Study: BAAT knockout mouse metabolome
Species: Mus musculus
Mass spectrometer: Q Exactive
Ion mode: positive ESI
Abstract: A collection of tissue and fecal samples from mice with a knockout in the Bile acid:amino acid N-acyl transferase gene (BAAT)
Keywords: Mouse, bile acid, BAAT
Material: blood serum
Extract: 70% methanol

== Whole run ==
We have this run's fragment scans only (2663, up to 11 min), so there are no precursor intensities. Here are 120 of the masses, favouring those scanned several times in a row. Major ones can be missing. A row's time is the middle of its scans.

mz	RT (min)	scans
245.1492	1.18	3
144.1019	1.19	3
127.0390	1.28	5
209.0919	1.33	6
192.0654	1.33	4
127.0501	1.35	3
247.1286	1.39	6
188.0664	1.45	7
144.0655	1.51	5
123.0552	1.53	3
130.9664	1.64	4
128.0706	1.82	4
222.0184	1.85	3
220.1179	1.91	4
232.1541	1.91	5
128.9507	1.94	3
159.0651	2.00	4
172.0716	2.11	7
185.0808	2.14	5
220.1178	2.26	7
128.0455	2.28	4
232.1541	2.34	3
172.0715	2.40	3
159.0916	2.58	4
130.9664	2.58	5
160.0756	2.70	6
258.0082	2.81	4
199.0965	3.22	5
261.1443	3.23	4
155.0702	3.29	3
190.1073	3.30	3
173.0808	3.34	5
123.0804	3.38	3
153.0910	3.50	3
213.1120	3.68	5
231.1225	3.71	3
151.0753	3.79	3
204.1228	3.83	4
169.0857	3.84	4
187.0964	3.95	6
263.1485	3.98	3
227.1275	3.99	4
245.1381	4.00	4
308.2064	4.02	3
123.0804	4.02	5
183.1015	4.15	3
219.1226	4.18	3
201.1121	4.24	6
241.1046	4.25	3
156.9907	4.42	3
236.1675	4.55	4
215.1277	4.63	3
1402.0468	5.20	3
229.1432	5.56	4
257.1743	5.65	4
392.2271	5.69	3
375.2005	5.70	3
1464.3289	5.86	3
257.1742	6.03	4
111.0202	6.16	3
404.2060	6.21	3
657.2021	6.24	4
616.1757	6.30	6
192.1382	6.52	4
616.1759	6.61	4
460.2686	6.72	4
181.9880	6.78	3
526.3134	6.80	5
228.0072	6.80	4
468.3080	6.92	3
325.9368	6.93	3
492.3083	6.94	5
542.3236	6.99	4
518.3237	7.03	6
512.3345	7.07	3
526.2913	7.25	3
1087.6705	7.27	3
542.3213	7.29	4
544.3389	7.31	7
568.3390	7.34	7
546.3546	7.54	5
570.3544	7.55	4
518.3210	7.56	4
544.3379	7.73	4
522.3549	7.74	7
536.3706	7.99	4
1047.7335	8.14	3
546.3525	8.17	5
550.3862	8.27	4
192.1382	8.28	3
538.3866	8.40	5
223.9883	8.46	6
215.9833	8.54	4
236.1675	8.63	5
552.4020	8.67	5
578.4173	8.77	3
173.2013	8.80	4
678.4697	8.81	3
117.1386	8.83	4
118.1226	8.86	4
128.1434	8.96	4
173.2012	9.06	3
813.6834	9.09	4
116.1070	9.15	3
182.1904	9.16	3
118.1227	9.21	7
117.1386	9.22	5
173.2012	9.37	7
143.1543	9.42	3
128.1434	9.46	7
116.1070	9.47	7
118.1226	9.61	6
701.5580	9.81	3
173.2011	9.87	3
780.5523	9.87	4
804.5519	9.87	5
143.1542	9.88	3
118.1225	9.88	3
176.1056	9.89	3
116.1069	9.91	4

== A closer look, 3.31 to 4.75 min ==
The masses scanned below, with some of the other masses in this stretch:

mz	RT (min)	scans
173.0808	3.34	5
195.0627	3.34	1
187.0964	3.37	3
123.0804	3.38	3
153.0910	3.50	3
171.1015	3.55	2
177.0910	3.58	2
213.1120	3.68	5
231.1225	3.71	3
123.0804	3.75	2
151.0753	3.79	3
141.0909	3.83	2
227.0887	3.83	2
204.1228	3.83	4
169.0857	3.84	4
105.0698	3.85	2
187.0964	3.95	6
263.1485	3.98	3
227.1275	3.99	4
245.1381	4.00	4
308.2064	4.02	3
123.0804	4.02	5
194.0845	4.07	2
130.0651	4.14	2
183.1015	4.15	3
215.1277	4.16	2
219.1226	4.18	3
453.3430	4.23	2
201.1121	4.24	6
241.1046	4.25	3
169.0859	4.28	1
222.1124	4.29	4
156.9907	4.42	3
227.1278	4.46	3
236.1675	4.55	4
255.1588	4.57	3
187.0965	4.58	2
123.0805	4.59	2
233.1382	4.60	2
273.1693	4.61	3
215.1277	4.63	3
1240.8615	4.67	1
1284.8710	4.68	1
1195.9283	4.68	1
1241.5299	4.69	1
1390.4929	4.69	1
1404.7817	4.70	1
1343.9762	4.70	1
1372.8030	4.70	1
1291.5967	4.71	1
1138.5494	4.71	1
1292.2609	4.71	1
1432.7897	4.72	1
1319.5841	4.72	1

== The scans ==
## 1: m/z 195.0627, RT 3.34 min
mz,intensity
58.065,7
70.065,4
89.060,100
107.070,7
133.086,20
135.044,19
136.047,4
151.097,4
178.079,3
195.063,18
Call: The ion is C8H12NaO4+. This ion alone may not settle the call. Estimated probability 0.98.
Annotated peaks:
m/z 89.060 C4H9O2+
m/z 107.070 C4H11O3+ (C4HNaO lost)
m/z 135.044 C8H7O2+
m/z 195.063 C8H12NaO4+ (precursor)

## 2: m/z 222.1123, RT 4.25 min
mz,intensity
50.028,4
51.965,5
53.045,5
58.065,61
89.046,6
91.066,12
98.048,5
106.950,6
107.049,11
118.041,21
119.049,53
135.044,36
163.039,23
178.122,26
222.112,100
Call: The ion is C12H16NO3+. Estimated probability 1.00.
Annotated peaks:
m/z 58.065 C3H8N+
m/z 107.049 C7H7O+
m/z 118.041 C8H6O+•
m/z 119.049 C8H7O+
m/z 135.044 C8H7O2+ (C4H9NO lost)
m/z 163.039 C9H7O3+ (C3H9N lost)
m/z 178.122 C11H16NO+ (CO2 lost)
m/z 222.112 C12H16NO3+ (precursor)

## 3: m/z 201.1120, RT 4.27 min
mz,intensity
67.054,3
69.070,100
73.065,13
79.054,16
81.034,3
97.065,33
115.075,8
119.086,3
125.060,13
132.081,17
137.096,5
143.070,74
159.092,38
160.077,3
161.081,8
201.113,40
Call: The ion is C10H17O4+. Estimated probability 0.99.
Annotated peaks:
m/z 69.070 C5H9+
m/z 73.065 C4H9O+
m/z 79.054 C6H7+
m/z 97.065 C6H9O+
m/z 115.075 C6H11O2+ (C4H6O2 lost)
m/z 125.060 C7H9O2+ (C3H8O2 lost)
m/z 137.096 C9H13O+ (CH2O2 + H2O lost)
m/z 143.070 C7H11O3+ (C3H6O lost)
m/z 161.081 C7H13O4+ (C3H4 lost)
m/z 201.113 C10H17O4+ (precursor)
Possible structures for C10H16O4 [M+H]+ (probability):
0.20 1,5-dioxacyclododecane-6,12-dione, O=C1CCCCCC(=O)OCCCO1
0.11 CC1COC(=O)CCCCCC(=O)O1 (in silico)
0.69 something else

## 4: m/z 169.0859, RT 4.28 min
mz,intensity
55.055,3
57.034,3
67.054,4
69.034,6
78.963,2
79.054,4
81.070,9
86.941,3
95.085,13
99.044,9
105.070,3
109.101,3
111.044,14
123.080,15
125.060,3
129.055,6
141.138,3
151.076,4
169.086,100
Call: The ion is C9H13O3+. Estimated probability 1.00.
Annotated peaks:
m/z 55.055 C4H7+
m/z 57.034 C3H5O+
m/z 67.054 C5H7+
m/z 69.034 C4H5O+
m/z 79.054 C6H7+ (C3H6O3 lost)
m/z 81.070 C6H9+ (C3H4O3 lost)
m/z 95.085 C7H11+ (C2H2O3 lost)
m/z 99.044 C5H7O2+ (C4H6O lost)
m/z 105.070 C8H9+ (CH2O2 + H2O lost)
m/z 111.044 C6H7O2+ (C3H6O lost)
m/z 123.080 C8H11O+ (CH2O2 lost)
m/z 125.060 C7H9O2+ (C2H4O lost)
m/z 129.055 C6H9O3+ (C3H4 lost)
m/z 151.076 C9H11O2+ (H2O lost)
m/z 169.086 C9H13O3+ (precursor)

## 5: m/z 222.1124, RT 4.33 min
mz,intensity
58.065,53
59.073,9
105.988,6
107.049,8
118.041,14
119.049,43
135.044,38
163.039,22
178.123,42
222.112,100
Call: The ion is C12H16NO3+. Estimated probability 1.00.
Annotated peaks:
m/z 58.065 C3H8N+
m/z 107.049 C7H7O+
m/z 118.041 C8H6O+•
m/z 119.049 C8H7O+
m/z 135.044 C8H7O2+ (C4H9NO lost)
m/z 163.039 C9H7O3+ (C3H9N lost)
m/z 178.123 C11H16NO+ (CO2 lost)
m/z 222.112 C12H16NO3+ (precursor)

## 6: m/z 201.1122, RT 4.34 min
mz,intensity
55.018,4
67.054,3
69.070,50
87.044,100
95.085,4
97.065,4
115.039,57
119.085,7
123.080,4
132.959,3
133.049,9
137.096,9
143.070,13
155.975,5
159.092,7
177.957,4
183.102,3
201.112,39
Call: The ion is C10H17O4+. Estimated probability 1.00.
Annotated peaks:
m/z 69.070 C5H9+
m/z 87.044 C4H7O2+
m/z 95.085 C7H11+
m/z 97.065 C6H9O+
m/z 115.039 C5H7O3+ (C5H10O lost)
m/z 119.085 C9H11+
m/z 123.080 C8H11O+ (C2H6O3 lost)
m/z 133.049 C5H9O4+ (C5H8 lost)
m/z 137.096 C9H13O+ (CH2O2 + H2O lost)
m/z 143.070 C7H11O3+ (C3H6O lost)
m/z 201.112 C10H17O4+ (precursor)

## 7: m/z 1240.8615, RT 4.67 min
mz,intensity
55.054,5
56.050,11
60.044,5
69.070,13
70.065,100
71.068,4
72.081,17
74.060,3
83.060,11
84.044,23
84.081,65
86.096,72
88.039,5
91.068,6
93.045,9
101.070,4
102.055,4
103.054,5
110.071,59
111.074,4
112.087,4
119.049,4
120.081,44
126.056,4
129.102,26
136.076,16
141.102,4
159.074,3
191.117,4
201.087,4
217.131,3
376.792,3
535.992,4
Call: By mass alone: 129.102 C6H13N2O+, 120.081 C8H10N+, 110.071 C5H8N3+, 93.045 C5H5N2+, 86.096 C5H12N+, 84.081 C5H10N+, 84.044 C4H6NO+, 83.060 C4H7N2+, 72.081 C4H10N+, 70.065 C4H8N+, 69.070 C5H9+, 56.050 C3H6N+, 55.054 C4H7+. Commonly read as 120.081 (phenylalanine immonium), 110.071 (histidine immonium), 86.096 (leucine or isoleucine immonium), though other structures fit.

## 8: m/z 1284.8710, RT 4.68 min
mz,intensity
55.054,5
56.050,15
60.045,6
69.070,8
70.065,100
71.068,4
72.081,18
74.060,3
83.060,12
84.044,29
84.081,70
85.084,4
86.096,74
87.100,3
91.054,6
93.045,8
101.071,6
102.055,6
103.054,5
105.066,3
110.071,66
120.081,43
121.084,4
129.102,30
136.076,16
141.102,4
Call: By mass alone: 136.076 C8H10NO+, 129.102 C6H13N2O+, 120.081 C8H10N+, 110.071 C5H8N3+, 103.054 C8H7+, 102.055 C4H8NO2+, 101.071 C4H9N2O+, 93.045 C5H5N2+, 91.054 C7H7+, 86.096 C5H12N+, 84.081 C5H10N+, 84.044 C4H6NO+, 83.060 C4H7N2+, 72.081 C4H10N+, 70.065 C4H8N+, 69.070 C5H9+, 60.045 C2H6NO+, 56.050 C3H6N+, 55.054 C4H7+. Commonly read as 136.076 (tyrosine immonium), 120.081 (phenylalanine immonium), 110.071 (histidine immonium), though other structures fit.

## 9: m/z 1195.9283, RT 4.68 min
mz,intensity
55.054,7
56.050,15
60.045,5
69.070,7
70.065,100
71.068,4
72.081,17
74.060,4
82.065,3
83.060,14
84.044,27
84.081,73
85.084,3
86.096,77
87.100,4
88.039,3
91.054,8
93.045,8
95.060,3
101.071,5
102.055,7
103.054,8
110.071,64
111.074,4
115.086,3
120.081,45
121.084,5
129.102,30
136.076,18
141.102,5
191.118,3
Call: By mass alone: 136.076 C8H10NO+, 129.102 C6H13N2O+, 120.081 C8H10N+, 110.071 C5H8N3+, 103.054 C8H7+, 102.055 C4H8NO2+, 101.071 C4H9N2O+, 93.045 C5H5N2+, 91.054 C7H7+, 86.096 C5H12N+, 84.081 C5H10N+, 84.044 C4H6NO+, 83.060 C4H7N2+, 72.081 C4H10N+, 70.065 C4H8N+, 69.070 C5H9+, 56.050 C3H6N+, 55.054 C4H7+. Commonly read as 136.076 (tyrosine immonium), 120.081 (phenylalanine immonium), 110.071 (histidine immonium), though other structures fit.

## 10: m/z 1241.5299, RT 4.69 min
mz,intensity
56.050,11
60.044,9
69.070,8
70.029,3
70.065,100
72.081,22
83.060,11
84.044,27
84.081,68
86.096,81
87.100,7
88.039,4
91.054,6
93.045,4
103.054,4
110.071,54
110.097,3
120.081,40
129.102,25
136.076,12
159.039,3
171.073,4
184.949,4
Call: By mass alone: 136.076 C8H10NO+, 129.102 C6H13N2O+, 120.081 C8H10N+, 110.071 C5H8N3+, 91.054 C7H7+, 86.096 C5H12N+, 84.081 C5H10N+, 84.044 C4H6NO+, 83.060 C4H7N2+, 72.081 C4H10N+, 70.065 C4H8N+, 69.070 C5H9+, 60.044 C2H6NO+, 56.050 C3H6N+. Commonly read as 120.081 (phenylalanine immonium), 110.071 (histidine immonium), 86.096 (leucine or isoleucine immonium), though other structures fit.

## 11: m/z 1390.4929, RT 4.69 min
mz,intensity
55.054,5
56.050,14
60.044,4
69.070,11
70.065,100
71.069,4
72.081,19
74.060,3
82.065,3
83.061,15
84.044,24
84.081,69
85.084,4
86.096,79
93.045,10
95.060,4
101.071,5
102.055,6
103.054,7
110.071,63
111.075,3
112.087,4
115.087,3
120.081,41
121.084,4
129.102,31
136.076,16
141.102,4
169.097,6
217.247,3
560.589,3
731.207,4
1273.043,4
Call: By mass alone: 169.097 C8H13N2O2+, 136.076 C8H10NO+, 129.102 C6H13N2O+, 120.081 C8H10N+, 110.071 C5H8N3+, 103.054 C8H7+, 102.055 C4H8NO2+, 101.071 C4H9N2O+, 93.045 C5H5N2+, 86.096 C5H12N+, 84.081 C5H10N+, 84.044 C4H6NO+, 83.061 C4H7N2+, 72.081 C4H10N+, 70.065 C4H8N+, 69.070 C5H9+, 56.050 C3H6N+, 55.054 C4H7+. Commonly read as 136.076 (tyrosine immonium), 120.081 (phenylalanine immonium), 110.071 (histidine immonium), though other structures fit.

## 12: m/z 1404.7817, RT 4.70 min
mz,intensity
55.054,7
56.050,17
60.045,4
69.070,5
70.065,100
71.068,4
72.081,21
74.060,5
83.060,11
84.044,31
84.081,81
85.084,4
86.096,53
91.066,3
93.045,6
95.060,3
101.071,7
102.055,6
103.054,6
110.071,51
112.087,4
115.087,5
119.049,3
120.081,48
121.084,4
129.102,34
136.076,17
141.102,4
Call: By mass alone: 136.076 C8H10NO+, 129.102 C6H13N2O+, 120.081 C8H10N+, 115.087 C5H11N2O+, 110.071 C5H8N3+, 103.054 C8H7+, 102.055 C4H8NO2+, 101.071 C4H9N2O+, 93.045 C5H5N2+, 86.096 C5H12N+, 84.081 C5H10N+, 84.044 C4H6NO+, 83.060 C4H7N2+, 72.081 C4H10N+, 70.065 C4H8N+, 69.070 C5H9+, 56.050 C3H6N+, 55.054 C4H7+. Commonly read as 136.076 (tyrosine immonium), 120.081 (phenylalanine immonium), 110.071 (histidine immonium), though other structures fit.

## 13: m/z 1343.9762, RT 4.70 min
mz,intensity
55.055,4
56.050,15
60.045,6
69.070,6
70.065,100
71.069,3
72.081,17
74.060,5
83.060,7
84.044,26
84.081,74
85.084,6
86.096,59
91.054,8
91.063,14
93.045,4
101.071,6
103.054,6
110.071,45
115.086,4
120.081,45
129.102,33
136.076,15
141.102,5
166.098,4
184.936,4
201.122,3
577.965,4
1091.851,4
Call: By mass alone: 141.102 C7H13N2O+, 136.076 C8H10NO+, 129.102 C6H13N2O+, 120.081 C8H10N+, 110.071 C5H8N3+, 103.054 C8H7+, 101.071 C4H9N2O+, 91.054 C7H7+, 86.096 C5H12N+, 84.081 C5H10N+, 84.044 C4H6NO+, 83.060 C4H7N2+, 74.060 C3H8NO+, 72.081 C4H10N+, 70.065 C4H8N+, 69.070 C5H9+, 60.045 C2H6NO+, 56.050 C3H6N+. Commonly read as 120.081 (phenylalanine immonium), 110.071 (histidine immonium), 86.096 (leucine or isoleucine immonium), though other structures fit.

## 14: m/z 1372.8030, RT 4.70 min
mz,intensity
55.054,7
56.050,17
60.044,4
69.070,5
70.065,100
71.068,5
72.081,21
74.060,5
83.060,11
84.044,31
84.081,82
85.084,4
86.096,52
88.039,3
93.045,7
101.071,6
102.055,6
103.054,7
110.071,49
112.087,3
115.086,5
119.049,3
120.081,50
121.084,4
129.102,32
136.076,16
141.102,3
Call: By mass alone: 136.076 C8H10NO+, 129.102 C6H13N2O+, 120.081 C8H10N+, 115.086 C5H11N2O+, 110.071 C5H8N3+, 103.054 C8H7+, 102.055 C4H8NO2+, 101.071 C4H9N2O+, 93.045 C5H5N2+, 86.096 C5H12N+, 84.081 C5H10N+, 84.044 C4H6NO+, 83.060 C4H7N2+, 72.081 C4H10N+, 70.065 C4H8N+, 69.070 C5H9+, 56.050 C3H6N+, 55.054 C4H7+. Commonly read as 136.076 (tyrosine immonium), 120.081 (phenylalanine immonium), 110.071 (histidine immonium), though other structures fit.

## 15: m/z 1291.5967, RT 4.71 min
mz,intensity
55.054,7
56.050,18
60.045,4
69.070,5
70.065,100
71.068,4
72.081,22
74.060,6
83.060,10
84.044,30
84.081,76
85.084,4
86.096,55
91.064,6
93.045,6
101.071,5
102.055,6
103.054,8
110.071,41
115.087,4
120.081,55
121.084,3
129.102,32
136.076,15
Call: By mass alone: 136.076 C8H10NO+, 129.102 C6H13N2O+, 120.081 C8H10N+, 110.071 C5H8N3+, 103.054 C8H7+, 102.055 C4H8NO2+, 93.045 C5H5N2+, 86.096 C5H12N+, 84.081 C5H10N+, 84.044 C4H6NO+, 83.060 C4H7N2+, 74.060 C3H8NO+, 72.081 C4H10N+, 70.065 C4H8N+, 56.050 C3H6N+, 55.054 C4H7+. Commonly read as 136.076 (tyrosine immonium), 120.081 (phenylalanine immonium), 110.071 (histidine immonium), though other structures fit.

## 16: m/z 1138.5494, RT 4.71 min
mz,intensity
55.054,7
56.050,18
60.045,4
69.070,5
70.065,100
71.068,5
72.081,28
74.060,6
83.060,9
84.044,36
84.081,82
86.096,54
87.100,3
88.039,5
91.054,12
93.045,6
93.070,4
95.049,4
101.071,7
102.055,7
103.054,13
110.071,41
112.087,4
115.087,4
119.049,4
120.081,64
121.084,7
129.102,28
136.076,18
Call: By mass alone: 136.076 C8H10NO+, 129.102 C6H13N2O+, 120.081 C8H10N+, 110.071 C5H8N3+, 103.054 C8H7+, 102.055 C4H8NO2+, 101.071 C4H9N2O+, 93.045 C5H5N2+, 91.054 C7H7+, 86.096 C5H12N+, 84.081 C5H10N+, 84.044 C4H6NO+, 83.060 C4H7N2+, 74.060 C3H8NO+, 72.081 C4H10N+, 70.065 C4H8N+, 69.070 C5H9+, 56.050 C3H6N+, 55.054 C4H7+. Commonly read as 136.076 (tyrosine immonium), 120.081 (phenylalanine immonium), 110.071 (histidine immonium), though other structures fit.

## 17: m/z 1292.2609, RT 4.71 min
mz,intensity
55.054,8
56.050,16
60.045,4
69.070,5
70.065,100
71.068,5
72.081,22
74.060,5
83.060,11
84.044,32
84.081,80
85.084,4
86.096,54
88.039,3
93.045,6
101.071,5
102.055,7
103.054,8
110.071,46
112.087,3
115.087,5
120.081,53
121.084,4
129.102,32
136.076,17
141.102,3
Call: By mass alone: 136.076 C8H10NO+, 129.102 C6H13N2O+, 120.081 C8H10N+, 110.071 C5H8N3+, 103.054 C8H7+, 102.055 C4H8NO2+, 101.071 C4H9N2O+, 93.045 C5H5N2+, 86.096 C5H12N+, 84.081 C5H10N+, 84.044 C4H6NO+, 83.060 C4H7N2+, 74.060 C3H8NO+, 72.081 C4H10N+, 70.065 C4H8N+, 56.050 C3H6N+, 55.054 C4H7+. Commonly read as 136.076 (tyrosine immonium), 120.081 (phenylalanine immonium), 110.071 (histidine immonium), though other structures fit.

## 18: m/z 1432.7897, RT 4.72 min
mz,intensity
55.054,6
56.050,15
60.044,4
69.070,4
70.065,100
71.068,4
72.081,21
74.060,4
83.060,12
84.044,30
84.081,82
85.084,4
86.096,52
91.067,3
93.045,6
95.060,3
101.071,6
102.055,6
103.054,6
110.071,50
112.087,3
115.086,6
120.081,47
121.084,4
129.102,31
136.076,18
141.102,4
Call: By mass alone: 136.076 C8H10NO+, 129.102 C6H13N2O+, 120.081 C8H10N+, 115.086 C5H11N2O+, 110.071 C5H8N3+, 103.054 C8H7+, 102.055 C4H8NO2+, 101.071 C4H9N2O+, 93.045 C5H5N2+, 86.096 C5H12N+, 84.081 C5H10N+, 84.044 C4H6NO+, 83.060 C4H7N2+, 72.081 C4H10N+, 70.065 C4H8N+, 56.050 C3H6N+, 55.054 C4H7+. Commonly read as 136.076 (tyrosine immonium), 120.081 (phenylalanine immonium), 110.071 (histidine immonium), though other structures fit.

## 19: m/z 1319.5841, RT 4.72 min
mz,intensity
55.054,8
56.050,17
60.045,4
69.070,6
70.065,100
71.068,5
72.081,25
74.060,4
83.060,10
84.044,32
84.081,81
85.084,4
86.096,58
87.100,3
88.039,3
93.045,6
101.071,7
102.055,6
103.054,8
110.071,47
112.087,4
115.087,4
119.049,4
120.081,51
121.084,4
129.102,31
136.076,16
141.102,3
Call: By mass alone: 136.076 C8H10NO+, 129.102 C6H13N2O+, 120.081 C8H10N+, 110.071 C5H8N3+, 103.054 C8H7+, 102.055 C4H8NO2+, 101.071 C4H9N2O+, 93.045 C5H5N2+, 86.096 C5H12N+, 84.081 C5H10N+, 84.044 C4H6NO+, 83.060 C4H7N2+, 72.081 C4H10N+, 70.065 C4H8N+, 69.070 C5H9+, 56.050 C3H6N+, 55.054 C4H7+. Commonly read as 136.076 (tyrosine immonium), 120.081 (phenylalanine immonium), 110.071 (histidine immonium), though other structures fit.

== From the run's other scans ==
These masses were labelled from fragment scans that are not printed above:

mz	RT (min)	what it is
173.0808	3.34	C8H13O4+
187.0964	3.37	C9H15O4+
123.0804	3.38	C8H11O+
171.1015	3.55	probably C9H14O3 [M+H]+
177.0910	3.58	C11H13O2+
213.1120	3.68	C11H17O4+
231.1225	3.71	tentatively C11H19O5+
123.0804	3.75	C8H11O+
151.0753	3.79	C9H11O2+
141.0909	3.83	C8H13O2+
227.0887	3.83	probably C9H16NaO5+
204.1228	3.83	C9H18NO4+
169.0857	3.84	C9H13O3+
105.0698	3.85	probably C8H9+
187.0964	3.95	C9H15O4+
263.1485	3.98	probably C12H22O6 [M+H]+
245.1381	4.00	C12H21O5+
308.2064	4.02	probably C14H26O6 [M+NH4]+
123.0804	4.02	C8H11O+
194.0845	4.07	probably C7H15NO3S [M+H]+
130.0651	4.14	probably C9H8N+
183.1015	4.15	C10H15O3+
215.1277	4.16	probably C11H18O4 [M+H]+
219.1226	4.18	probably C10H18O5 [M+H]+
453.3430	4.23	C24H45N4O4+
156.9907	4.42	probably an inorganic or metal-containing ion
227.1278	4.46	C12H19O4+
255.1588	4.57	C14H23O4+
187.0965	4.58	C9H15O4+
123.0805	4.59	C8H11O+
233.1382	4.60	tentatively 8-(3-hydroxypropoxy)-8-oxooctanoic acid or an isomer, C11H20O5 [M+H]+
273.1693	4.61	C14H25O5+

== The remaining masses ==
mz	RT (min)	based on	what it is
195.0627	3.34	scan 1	probably C8H12NaO4+
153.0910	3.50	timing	probably [M+H-H2O]+ of the molecule that gives 171.1015 (C9H14O3)
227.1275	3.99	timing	probably [M+H-2H2O]+ of the molecule that gives 263.1485 (C12H22O6)
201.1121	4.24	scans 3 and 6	C10H17O4+
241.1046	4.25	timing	probably [M+Na]+ of the molecule that gives 219.1226 (C10H18O5)
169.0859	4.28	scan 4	C9H13O3+
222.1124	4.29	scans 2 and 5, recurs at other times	C12H16NO3+ (perhaps background, or a peak's tail)
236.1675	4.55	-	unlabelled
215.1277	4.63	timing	probably [M+H-H2O]+ of the molecule that gives 233.1382 (tentatively 8-(3-hydroxypropoxy)-8-oxooctanoic acid or an isomer)
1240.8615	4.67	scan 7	unlabelled
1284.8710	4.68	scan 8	unlabelled
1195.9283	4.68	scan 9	unlabelled
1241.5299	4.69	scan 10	unlabelled
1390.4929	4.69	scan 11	unlabelled
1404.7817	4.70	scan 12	unlabelled
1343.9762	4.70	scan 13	unlabelled
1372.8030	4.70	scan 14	unlabelled
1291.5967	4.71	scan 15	unlabelled
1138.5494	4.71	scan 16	unlabelled
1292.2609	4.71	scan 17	unlabelled
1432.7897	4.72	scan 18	unlabelled
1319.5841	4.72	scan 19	unlabelled

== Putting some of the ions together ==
- At 3.55 min, 2 masses probably come from one molecule, C9H14O3: 171.1015 [M+H]+ and 153.0910 [M+H-H2O]+.
- At 3.98 min, 2 masses probably come from one molecule, C12H22O6: 263.1485 [M+H]+ and 227.1275 [M+H-2H2O]+.
- At 4.18 min, 2 masses probably come from one molecule, C10H18O5: 219.1226 [M+H]+ and 241.1046 [M+Na]+.
- At 4.60 min, 2 masses probably come from one molecule, tentatively 8-(3-hydroxypropoxy)-8-oxooctanoic acid or an isomer (C11H20O5): 233.1382 [M+H]+ and 215.1277 [M+H-H2O]+.